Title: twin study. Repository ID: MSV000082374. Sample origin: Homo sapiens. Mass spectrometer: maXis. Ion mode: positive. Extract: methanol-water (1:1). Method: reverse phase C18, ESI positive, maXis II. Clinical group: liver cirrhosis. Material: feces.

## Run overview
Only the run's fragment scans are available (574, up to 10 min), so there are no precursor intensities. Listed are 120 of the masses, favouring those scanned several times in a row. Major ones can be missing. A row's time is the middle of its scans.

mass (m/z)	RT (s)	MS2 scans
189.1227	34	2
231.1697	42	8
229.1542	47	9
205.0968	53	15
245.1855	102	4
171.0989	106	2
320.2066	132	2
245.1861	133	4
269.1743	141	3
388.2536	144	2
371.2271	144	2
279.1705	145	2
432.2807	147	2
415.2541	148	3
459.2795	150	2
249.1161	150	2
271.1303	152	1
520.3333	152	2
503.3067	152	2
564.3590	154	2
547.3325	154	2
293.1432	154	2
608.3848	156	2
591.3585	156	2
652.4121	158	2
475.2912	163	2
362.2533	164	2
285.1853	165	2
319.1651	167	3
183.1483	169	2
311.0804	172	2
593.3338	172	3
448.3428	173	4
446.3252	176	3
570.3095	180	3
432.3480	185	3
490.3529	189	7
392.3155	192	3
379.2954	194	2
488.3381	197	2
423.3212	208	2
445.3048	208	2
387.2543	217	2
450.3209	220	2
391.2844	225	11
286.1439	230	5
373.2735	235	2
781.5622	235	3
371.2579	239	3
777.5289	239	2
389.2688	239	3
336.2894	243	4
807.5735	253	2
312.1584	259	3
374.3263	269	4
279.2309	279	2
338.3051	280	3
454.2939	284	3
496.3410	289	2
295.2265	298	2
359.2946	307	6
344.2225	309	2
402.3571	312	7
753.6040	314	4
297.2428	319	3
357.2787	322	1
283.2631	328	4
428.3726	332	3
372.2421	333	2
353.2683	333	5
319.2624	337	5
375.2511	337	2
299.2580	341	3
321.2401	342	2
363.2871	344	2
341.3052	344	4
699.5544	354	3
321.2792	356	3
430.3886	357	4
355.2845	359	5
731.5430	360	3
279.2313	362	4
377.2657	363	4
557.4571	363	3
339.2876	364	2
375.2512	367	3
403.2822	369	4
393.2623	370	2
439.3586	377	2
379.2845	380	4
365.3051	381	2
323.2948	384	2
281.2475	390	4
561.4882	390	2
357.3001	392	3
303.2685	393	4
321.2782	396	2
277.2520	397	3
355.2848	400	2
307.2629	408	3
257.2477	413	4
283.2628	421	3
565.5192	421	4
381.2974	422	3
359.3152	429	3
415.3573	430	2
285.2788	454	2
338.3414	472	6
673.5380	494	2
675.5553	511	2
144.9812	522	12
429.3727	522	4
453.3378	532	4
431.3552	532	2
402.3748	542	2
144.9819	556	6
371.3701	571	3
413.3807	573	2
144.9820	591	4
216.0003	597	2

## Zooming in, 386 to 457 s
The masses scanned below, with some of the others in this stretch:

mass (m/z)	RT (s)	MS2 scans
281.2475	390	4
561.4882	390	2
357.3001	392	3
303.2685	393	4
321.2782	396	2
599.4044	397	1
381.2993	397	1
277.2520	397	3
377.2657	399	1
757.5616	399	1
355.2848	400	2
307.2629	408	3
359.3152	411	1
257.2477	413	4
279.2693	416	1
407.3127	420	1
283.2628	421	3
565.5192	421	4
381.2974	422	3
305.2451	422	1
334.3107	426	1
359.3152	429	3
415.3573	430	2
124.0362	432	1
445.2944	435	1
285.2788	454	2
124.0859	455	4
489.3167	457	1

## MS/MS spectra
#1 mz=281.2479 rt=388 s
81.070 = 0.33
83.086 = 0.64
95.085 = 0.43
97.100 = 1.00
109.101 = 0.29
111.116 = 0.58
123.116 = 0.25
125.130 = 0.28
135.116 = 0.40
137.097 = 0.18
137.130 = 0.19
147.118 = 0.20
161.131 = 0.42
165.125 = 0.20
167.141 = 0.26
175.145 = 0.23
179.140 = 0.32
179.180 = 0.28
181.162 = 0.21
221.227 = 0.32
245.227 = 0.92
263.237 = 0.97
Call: C18H33O2+; most likely C18H32O2 as [M+H]+. No structure assigned. Estimated probability 0.83.
Annotated peaks: 263.237 C18H31O+ (H2O lost); 167.141 C11H19O+; 135.116 C10H15+; 123.116 C9H15+; 111.116 C8H15+; 109.101 C8H13+; 97.100 C7H13+; 95.085 C7H11+; 83.086 C6H11+; 81.070 C6H9+

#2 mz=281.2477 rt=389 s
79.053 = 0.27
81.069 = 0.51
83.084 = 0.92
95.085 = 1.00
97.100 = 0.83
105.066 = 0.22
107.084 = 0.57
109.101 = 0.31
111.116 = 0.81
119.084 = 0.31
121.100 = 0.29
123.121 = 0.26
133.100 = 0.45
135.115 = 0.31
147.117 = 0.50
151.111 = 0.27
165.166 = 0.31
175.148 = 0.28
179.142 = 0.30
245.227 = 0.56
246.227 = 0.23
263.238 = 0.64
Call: C18H33O2+; most likely C18H32O2 as [M+H]+. No structure assigned. Estimated probability 0.81.
Annotated peaks: 179.142 C12H19O+; 151.111 C10H15O+; 135.115 C10H15+; 133.100 C10H13+; 121.100 C9H13+; 119.084 C9H11+; 111.116 C8H15+; 109.101 C8H13+; 107.084 C8H11+; 97.100 C7H13+; 95.085 C7H11+; 83.084 C6H11+; 81.069 C6H9+; 79.053 C6H7+

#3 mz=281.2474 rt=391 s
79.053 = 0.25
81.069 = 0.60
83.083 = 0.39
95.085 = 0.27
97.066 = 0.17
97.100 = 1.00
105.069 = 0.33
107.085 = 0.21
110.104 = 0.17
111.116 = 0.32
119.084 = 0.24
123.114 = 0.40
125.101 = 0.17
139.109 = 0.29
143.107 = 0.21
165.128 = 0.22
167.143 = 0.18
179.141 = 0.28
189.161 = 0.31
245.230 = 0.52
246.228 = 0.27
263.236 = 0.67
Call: The ion is C18H33O2+.

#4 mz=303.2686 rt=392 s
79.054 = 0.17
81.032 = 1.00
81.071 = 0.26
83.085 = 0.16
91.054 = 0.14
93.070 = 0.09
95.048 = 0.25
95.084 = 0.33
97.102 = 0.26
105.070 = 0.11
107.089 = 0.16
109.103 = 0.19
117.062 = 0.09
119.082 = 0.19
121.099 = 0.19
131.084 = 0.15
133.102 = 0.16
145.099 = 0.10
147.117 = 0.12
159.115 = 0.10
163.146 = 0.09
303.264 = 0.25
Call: The ion is C21H35O+. This scan alone may not settle the call. Estimated probability 0.96.
Annotated peaks: 303.264 C21H35O+ precursor; 131.084 C10H11+; 105.070 C8H9+; 95.048 C6H7O+; 93.070 C7H9+; 91.054 C7H7+; 83.085 C6H11+; 81.032 C5H5O+; 79.054 C6H7+

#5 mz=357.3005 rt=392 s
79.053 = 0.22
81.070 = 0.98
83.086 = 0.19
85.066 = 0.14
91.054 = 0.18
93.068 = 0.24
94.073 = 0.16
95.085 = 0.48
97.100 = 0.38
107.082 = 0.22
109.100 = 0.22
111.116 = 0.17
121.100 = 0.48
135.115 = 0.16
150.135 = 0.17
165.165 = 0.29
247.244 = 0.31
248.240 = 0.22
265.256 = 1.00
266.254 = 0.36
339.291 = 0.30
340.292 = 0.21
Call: The ion is C21H41O4+.

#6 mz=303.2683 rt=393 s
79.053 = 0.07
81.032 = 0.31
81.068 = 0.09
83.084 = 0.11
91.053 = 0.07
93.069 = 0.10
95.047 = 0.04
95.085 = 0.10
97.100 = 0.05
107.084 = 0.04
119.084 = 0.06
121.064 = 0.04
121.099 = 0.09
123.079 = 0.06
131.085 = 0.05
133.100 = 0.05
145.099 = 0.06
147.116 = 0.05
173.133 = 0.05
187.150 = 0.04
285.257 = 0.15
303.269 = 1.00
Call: Neutral losses: H2O to 285.257. Formula candidates: C21H35O+, score 0.95. If C21H35O+: fragments: 285.257 C21H33+, 147.116 C11H15+, 133.100 C10H13+, 131.085 C10H11+, 123.079 C8H11O+, 121.064 C8H9O+, 119.084 C9H11+, 107.084 C8H11+, 97.100 C7H13+, 95.085 C7H11+, 93.069 C7H9+, 91.053 C7H7+, 83.084 C6H11+, 81.032 C5H5O+, 79.053 C6H7+. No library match.

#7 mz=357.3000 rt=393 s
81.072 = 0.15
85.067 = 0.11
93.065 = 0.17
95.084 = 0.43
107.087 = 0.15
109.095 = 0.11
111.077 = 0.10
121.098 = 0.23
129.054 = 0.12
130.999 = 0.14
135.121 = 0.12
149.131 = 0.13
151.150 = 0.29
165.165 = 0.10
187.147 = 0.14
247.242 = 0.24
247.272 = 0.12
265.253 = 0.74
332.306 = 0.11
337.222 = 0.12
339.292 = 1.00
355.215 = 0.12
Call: The ion is C21H41O4+.

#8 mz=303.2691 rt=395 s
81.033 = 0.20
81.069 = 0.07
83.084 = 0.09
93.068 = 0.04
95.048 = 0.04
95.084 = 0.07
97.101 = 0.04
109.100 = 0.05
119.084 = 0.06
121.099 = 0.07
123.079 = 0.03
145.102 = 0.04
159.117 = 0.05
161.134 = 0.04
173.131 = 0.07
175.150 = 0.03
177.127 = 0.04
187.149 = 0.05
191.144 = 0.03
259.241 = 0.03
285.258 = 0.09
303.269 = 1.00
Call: Neutral losses: H2O to 285.258. Formula candidates: C21H35O+, score 0.92. If C21H35O+: fragments: 285.258 C21H33+, 259.241 C19H31+, 177.127 C12H17O+, 173.131 C13H17+, 109.100 C8H13+, 97.101 C7H13+, 95.084 C7H11+, 95.048 C6H7O+, 93.068 C7H9+, 83.084 C6H11+, 81.069 C6H9+, 81.033 C5H5O+. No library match.

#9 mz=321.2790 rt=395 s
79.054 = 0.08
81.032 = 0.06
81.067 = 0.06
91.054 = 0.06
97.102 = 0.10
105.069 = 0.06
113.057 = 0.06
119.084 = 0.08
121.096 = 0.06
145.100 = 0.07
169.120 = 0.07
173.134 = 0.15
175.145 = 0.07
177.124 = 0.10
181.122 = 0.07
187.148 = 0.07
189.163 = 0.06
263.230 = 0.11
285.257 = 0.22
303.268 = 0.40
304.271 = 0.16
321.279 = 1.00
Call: The ion is C21H37O2+. This scan alone may not settle the call.

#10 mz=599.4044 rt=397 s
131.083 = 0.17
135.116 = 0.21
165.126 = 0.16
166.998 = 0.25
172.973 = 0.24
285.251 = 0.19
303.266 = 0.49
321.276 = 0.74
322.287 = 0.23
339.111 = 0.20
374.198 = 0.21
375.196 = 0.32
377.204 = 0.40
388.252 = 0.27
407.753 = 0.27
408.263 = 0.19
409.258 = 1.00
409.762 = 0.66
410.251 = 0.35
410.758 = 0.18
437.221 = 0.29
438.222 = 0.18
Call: Fragments with one fitting formula: 135.116 C10H15+. Formula: undetermined. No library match.

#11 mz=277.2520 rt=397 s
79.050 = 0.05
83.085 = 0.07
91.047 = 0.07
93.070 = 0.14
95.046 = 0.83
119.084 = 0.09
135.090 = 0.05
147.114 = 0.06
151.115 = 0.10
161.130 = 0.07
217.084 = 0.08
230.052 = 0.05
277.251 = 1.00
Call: The ion is C19H33O+. This scan alone may not settle the call.

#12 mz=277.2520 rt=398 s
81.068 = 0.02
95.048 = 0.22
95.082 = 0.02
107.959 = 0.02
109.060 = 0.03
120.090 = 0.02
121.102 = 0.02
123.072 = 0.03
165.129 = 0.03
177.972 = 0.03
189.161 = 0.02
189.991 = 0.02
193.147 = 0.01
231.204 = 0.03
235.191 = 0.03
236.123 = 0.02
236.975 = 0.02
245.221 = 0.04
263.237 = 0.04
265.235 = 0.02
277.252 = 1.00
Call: Tentative composition C19H33O+.

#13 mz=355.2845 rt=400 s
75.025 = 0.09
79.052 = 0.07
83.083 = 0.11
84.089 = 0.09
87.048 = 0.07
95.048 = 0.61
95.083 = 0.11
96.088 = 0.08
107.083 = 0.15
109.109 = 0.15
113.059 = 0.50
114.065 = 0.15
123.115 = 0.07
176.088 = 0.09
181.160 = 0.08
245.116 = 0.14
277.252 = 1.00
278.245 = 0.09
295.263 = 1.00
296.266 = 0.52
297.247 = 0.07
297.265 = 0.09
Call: Tentative composition C21H39O4+. This scan alone may not settle the call. Estimated probability 0.71.
Annotated peaks: 295.263 C19H35O2+ (C2H4O2 lost); 277.252 C19H33O+ (C2H6O3 lost); 123.115 C9H15+; 113.059 C6H9O2+; 95.048 C6H7O+

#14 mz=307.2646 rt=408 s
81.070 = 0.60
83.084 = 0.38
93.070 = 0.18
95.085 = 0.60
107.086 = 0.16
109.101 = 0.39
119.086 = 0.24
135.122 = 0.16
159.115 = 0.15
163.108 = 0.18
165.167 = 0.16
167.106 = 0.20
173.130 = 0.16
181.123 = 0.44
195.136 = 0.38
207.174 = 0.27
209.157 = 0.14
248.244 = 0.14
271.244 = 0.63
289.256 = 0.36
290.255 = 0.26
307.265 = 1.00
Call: Neutral losses: 2 H2O to 271.244. Fragments with one fitting formula: 119.086 C9H11+, 109.101 C8H13+, 107.086 C8H11+, 95.085 C7H11+, 93.070 C7H9+, 81.070 C6H9+. Formula: undetermined. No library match.

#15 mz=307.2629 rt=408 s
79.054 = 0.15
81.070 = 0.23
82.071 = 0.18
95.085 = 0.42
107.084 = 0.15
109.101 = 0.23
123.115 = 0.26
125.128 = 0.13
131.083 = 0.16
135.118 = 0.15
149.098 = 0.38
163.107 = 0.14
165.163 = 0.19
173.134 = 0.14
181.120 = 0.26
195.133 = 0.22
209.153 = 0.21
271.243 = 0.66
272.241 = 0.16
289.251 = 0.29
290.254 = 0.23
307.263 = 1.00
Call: The ion is C20H35O2+.

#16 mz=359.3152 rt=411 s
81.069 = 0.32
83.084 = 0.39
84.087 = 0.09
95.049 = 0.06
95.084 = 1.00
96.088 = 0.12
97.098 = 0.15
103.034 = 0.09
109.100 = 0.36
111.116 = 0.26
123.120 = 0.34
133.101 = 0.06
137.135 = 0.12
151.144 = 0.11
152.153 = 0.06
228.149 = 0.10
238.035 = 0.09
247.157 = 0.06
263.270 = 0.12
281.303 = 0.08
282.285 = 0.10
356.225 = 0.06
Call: The ion is C21H43O4+. This scan alone may not settle the call. Estimated probability 0.96.
Annotated peaks: 133.101 C10H13+; 111.116 C8H15+; 109.100 C8H13+; 95.084 C7H11+; 95.049 C6H7O+; 81.069 C6H9+

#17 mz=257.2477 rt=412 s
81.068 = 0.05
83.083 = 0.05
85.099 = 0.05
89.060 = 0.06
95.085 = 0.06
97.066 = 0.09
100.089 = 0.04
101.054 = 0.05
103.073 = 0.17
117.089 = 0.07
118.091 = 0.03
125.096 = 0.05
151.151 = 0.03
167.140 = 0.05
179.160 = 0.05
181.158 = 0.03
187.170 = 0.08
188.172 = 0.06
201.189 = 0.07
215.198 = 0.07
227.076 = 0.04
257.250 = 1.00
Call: Fragments with one fitting formula: 89.060 C4H9O2+. Formula: undetermined. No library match.

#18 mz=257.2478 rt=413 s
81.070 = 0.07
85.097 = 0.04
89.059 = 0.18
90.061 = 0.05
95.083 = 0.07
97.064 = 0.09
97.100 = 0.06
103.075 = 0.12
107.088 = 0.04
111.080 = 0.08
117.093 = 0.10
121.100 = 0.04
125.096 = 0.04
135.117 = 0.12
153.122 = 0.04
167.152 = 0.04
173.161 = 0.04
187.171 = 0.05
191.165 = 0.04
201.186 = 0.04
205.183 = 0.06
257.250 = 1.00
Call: Formula candidates: C16H33O2+, score 0.54. If right, neutral C16H32O2, [M+H]+. If C16H33O2+: assigned ions: 135.117 C10H15+, 125.096 C8H13O+, 121.100 C9H13+, 111.080 C7H11O+, 103.075 C5H11O2+, 97.100 C7H13+, 97.064 C6H9O+, 81.070 C6H9+. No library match.

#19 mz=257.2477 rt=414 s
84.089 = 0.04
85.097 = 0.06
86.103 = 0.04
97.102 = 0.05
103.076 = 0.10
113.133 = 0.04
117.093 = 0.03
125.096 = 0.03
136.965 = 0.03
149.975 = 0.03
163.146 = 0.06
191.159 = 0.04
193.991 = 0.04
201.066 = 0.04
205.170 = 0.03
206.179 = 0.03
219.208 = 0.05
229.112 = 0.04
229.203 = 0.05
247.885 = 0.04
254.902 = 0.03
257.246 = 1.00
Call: Tentative composition C16H33O2+.

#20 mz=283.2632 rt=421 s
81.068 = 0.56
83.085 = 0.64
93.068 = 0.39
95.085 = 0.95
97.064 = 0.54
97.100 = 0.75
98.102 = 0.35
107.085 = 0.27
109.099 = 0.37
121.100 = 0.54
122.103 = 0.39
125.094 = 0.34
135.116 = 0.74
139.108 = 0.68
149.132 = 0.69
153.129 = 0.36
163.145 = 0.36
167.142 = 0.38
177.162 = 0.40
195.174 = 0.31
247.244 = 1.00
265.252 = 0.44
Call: The ion is C18H35O2+. This scan alone may not settle the call.

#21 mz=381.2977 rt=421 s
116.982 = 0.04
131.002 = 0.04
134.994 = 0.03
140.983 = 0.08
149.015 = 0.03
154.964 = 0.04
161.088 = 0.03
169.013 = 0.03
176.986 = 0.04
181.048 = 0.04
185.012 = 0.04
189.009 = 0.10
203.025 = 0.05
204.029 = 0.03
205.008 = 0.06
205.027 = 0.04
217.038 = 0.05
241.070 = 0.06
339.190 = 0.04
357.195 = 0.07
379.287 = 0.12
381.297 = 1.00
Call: Tentative composition C21H42NaO4+. This scan alone may not settle the call.

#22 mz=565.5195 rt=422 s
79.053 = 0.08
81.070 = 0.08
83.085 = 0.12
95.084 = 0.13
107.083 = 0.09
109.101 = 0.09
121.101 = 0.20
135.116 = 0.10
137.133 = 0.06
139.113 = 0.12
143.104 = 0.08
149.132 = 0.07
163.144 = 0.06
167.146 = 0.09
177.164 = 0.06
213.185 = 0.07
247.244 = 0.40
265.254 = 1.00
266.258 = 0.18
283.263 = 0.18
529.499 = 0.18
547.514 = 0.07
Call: The ion is C36H69O4+. This scan alone may not settle the call.

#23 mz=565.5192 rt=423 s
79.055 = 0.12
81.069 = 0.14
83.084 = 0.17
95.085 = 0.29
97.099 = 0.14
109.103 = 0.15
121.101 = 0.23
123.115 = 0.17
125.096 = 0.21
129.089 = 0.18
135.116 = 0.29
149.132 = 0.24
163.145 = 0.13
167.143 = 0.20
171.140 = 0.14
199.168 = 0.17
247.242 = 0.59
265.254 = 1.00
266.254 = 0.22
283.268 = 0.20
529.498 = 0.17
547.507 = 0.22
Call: The ion is C36H69O4+. Estimated probability 1.00.
Annotated peaks: 547.507 C36H67O3+ (H2O lost); 529.498 C36H65O2+ (2 H2O lost); 247.242 C18H31+; 199.168 C12H23O2+; 167.143 C11H19O+; 149.132 C11H17+; 135.116 C10H15+; 129.089 C7H13O2+; 125.096 C8H13O+; 121.101 C9H13+; 95.085 C7H11+; 81.069 C6H9+

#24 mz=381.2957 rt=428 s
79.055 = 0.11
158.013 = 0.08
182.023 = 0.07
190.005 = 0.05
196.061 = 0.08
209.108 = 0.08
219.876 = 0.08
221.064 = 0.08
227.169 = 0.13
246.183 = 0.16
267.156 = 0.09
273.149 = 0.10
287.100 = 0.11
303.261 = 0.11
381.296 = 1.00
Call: Tentative composition C21H42NaO4+. Another ion of the same compound would help confirm this.

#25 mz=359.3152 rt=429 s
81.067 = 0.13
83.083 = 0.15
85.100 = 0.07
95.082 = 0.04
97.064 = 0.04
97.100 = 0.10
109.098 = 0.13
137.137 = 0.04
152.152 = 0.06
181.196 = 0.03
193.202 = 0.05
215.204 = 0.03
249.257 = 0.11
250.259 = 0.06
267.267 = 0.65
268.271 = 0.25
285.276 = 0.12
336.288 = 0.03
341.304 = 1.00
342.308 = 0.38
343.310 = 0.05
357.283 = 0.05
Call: Tentatively the lipid MG 18:0 (C21H42O4, [M+H]+). This scan alone may not settle the call. Estimated probability 0.54.
Annotated peaks: 341.304 C21H41O3+ (H2O lost); 285.276 C18H37O2+ (C3H6O2 lost); 267.267 C18H35O+ (C3H8O3 lost); 249.257 C18H33+; 97.100 C7H13+; 85.100 C6H13+

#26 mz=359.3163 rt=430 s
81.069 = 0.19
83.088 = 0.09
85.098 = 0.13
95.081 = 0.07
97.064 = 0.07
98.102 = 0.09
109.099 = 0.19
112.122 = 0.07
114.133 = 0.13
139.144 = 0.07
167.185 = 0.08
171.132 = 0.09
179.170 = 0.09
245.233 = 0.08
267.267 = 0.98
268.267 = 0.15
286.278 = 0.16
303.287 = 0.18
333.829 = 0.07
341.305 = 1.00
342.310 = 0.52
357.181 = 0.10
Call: The ion is C21H43O4+. This scan alone may not settle the call. Estimated probability 0.90.
Annotated peaks: 341.305 C21H41O3+ (H2O lost); 303.287 C18H39O3+ (C3H4O lost); 267.267 C18H35O+ (C3H8O3 lost); 97.064 C6H9O+; 81.069 C6H9+

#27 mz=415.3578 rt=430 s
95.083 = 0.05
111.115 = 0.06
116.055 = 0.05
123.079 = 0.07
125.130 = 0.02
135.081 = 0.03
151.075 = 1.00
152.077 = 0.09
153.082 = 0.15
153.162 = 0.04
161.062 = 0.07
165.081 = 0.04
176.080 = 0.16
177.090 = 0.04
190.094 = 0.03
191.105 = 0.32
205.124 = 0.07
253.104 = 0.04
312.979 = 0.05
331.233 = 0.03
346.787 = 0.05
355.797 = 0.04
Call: Tentative composition C28H47O2+. This scan alone may not settle the call. Estimated probability 0.81.
Chance of each structure for C28H46O2 [M+H]+: dehydro-gamma-tocopherol, Cc1c(O)cc2c(c1C)OC(C)(CCCC(C)CCCC(C)CCCC(C)C)C=C2: 0.10; CC(=CCCC1(C)CCc2cc(O)c(C)c(C)c2O1)CCCC(C)CCCC(C)C: 0.06; CC(C)=CCCC(C)CCCC(C)CCCC1(C)CCc2cc(O)c(C)c(C)c2O1: 0.06; CC(=CCCC(C)CCCC1(C)CCc2c(C)c(O)cc(C)c2O1)CCCC(C)C: 0.04; CC(=CCCC(C)CCCC1(C)CCc2cc(O)c(C)c(C)c2O1)CCCC(C)C: 0.04; not listed: 0.70
Annotated peaks: 191.105 C12H15O2+; 153.162 C11H21+; 151.075 C9H11O2+; 123.079 C8H11O+; 111.115 C8H15+

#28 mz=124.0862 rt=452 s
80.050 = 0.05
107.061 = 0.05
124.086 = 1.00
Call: C6H10N3+; most likely C6H9N3 as [M+H]+. No structure assigned. This scan alone may not settle the call. Estimated probability 0.78.
Chance of each structure for C6H9N3 [M+H]+: 2,5-dimethylpyrimidin-4-amine, Cc1ncc(C)c(N)n1: 0.26; 2-amino-4,6-dimethylpyrimidine, Cc1cc(C)nc(N)n1: 0.10; 3,3'-Iminobispropanenitrile, N#CCCNCCC#N: 0.03; not listed: 0.61
Annotated peaks: 124.086 C6H10N3+ precursor; 107.061 C6H7N2+ (NH3 lost); 80.050 C5H6N+ (CH4N2 lost)

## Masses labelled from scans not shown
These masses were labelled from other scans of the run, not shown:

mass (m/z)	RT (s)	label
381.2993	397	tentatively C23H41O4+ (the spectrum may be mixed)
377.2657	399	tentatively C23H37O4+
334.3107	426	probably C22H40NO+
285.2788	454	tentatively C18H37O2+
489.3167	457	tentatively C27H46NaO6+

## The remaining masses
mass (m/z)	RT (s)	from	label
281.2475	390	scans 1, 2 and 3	probably C18H32O2 [M+H]+
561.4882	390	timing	probably [2M+H]+ of the molecule that gives 281.2475 (C18H32O2)
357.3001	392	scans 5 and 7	probably C21H41O4+
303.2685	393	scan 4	probably C21H35O+
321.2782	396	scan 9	probably C21H37O2+
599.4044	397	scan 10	unlabelled
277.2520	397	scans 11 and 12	probably C19H33O+
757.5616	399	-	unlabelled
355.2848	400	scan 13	tentatively C21H39O4+
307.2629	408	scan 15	probably C20H35O2+
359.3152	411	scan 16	probably C21H43O4+
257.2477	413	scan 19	tentatively C16H33O2+
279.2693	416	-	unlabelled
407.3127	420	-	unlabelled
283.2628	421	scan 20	probably C18H35O2+
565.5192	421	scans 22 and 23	probably C36H69O4+
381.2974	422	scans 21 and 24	tentatively C21H42NaO4+
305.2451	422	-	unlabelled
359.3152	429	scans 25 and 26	tentatively MG 18:0, C21H42O4 [M+H]+
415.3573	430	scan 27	tentatively C28H47O2+
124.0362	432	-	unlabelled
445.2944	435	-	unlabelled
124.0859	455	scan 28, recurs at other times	probably C6H9N3 [M+H]+ (perhaps background, or a peak's tail)

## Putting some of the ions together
- At 390 s, 2 masses probably come from one molecule, C18H32O2: 281.2475 [M+H]+ and 561.4882 [2M+H]+.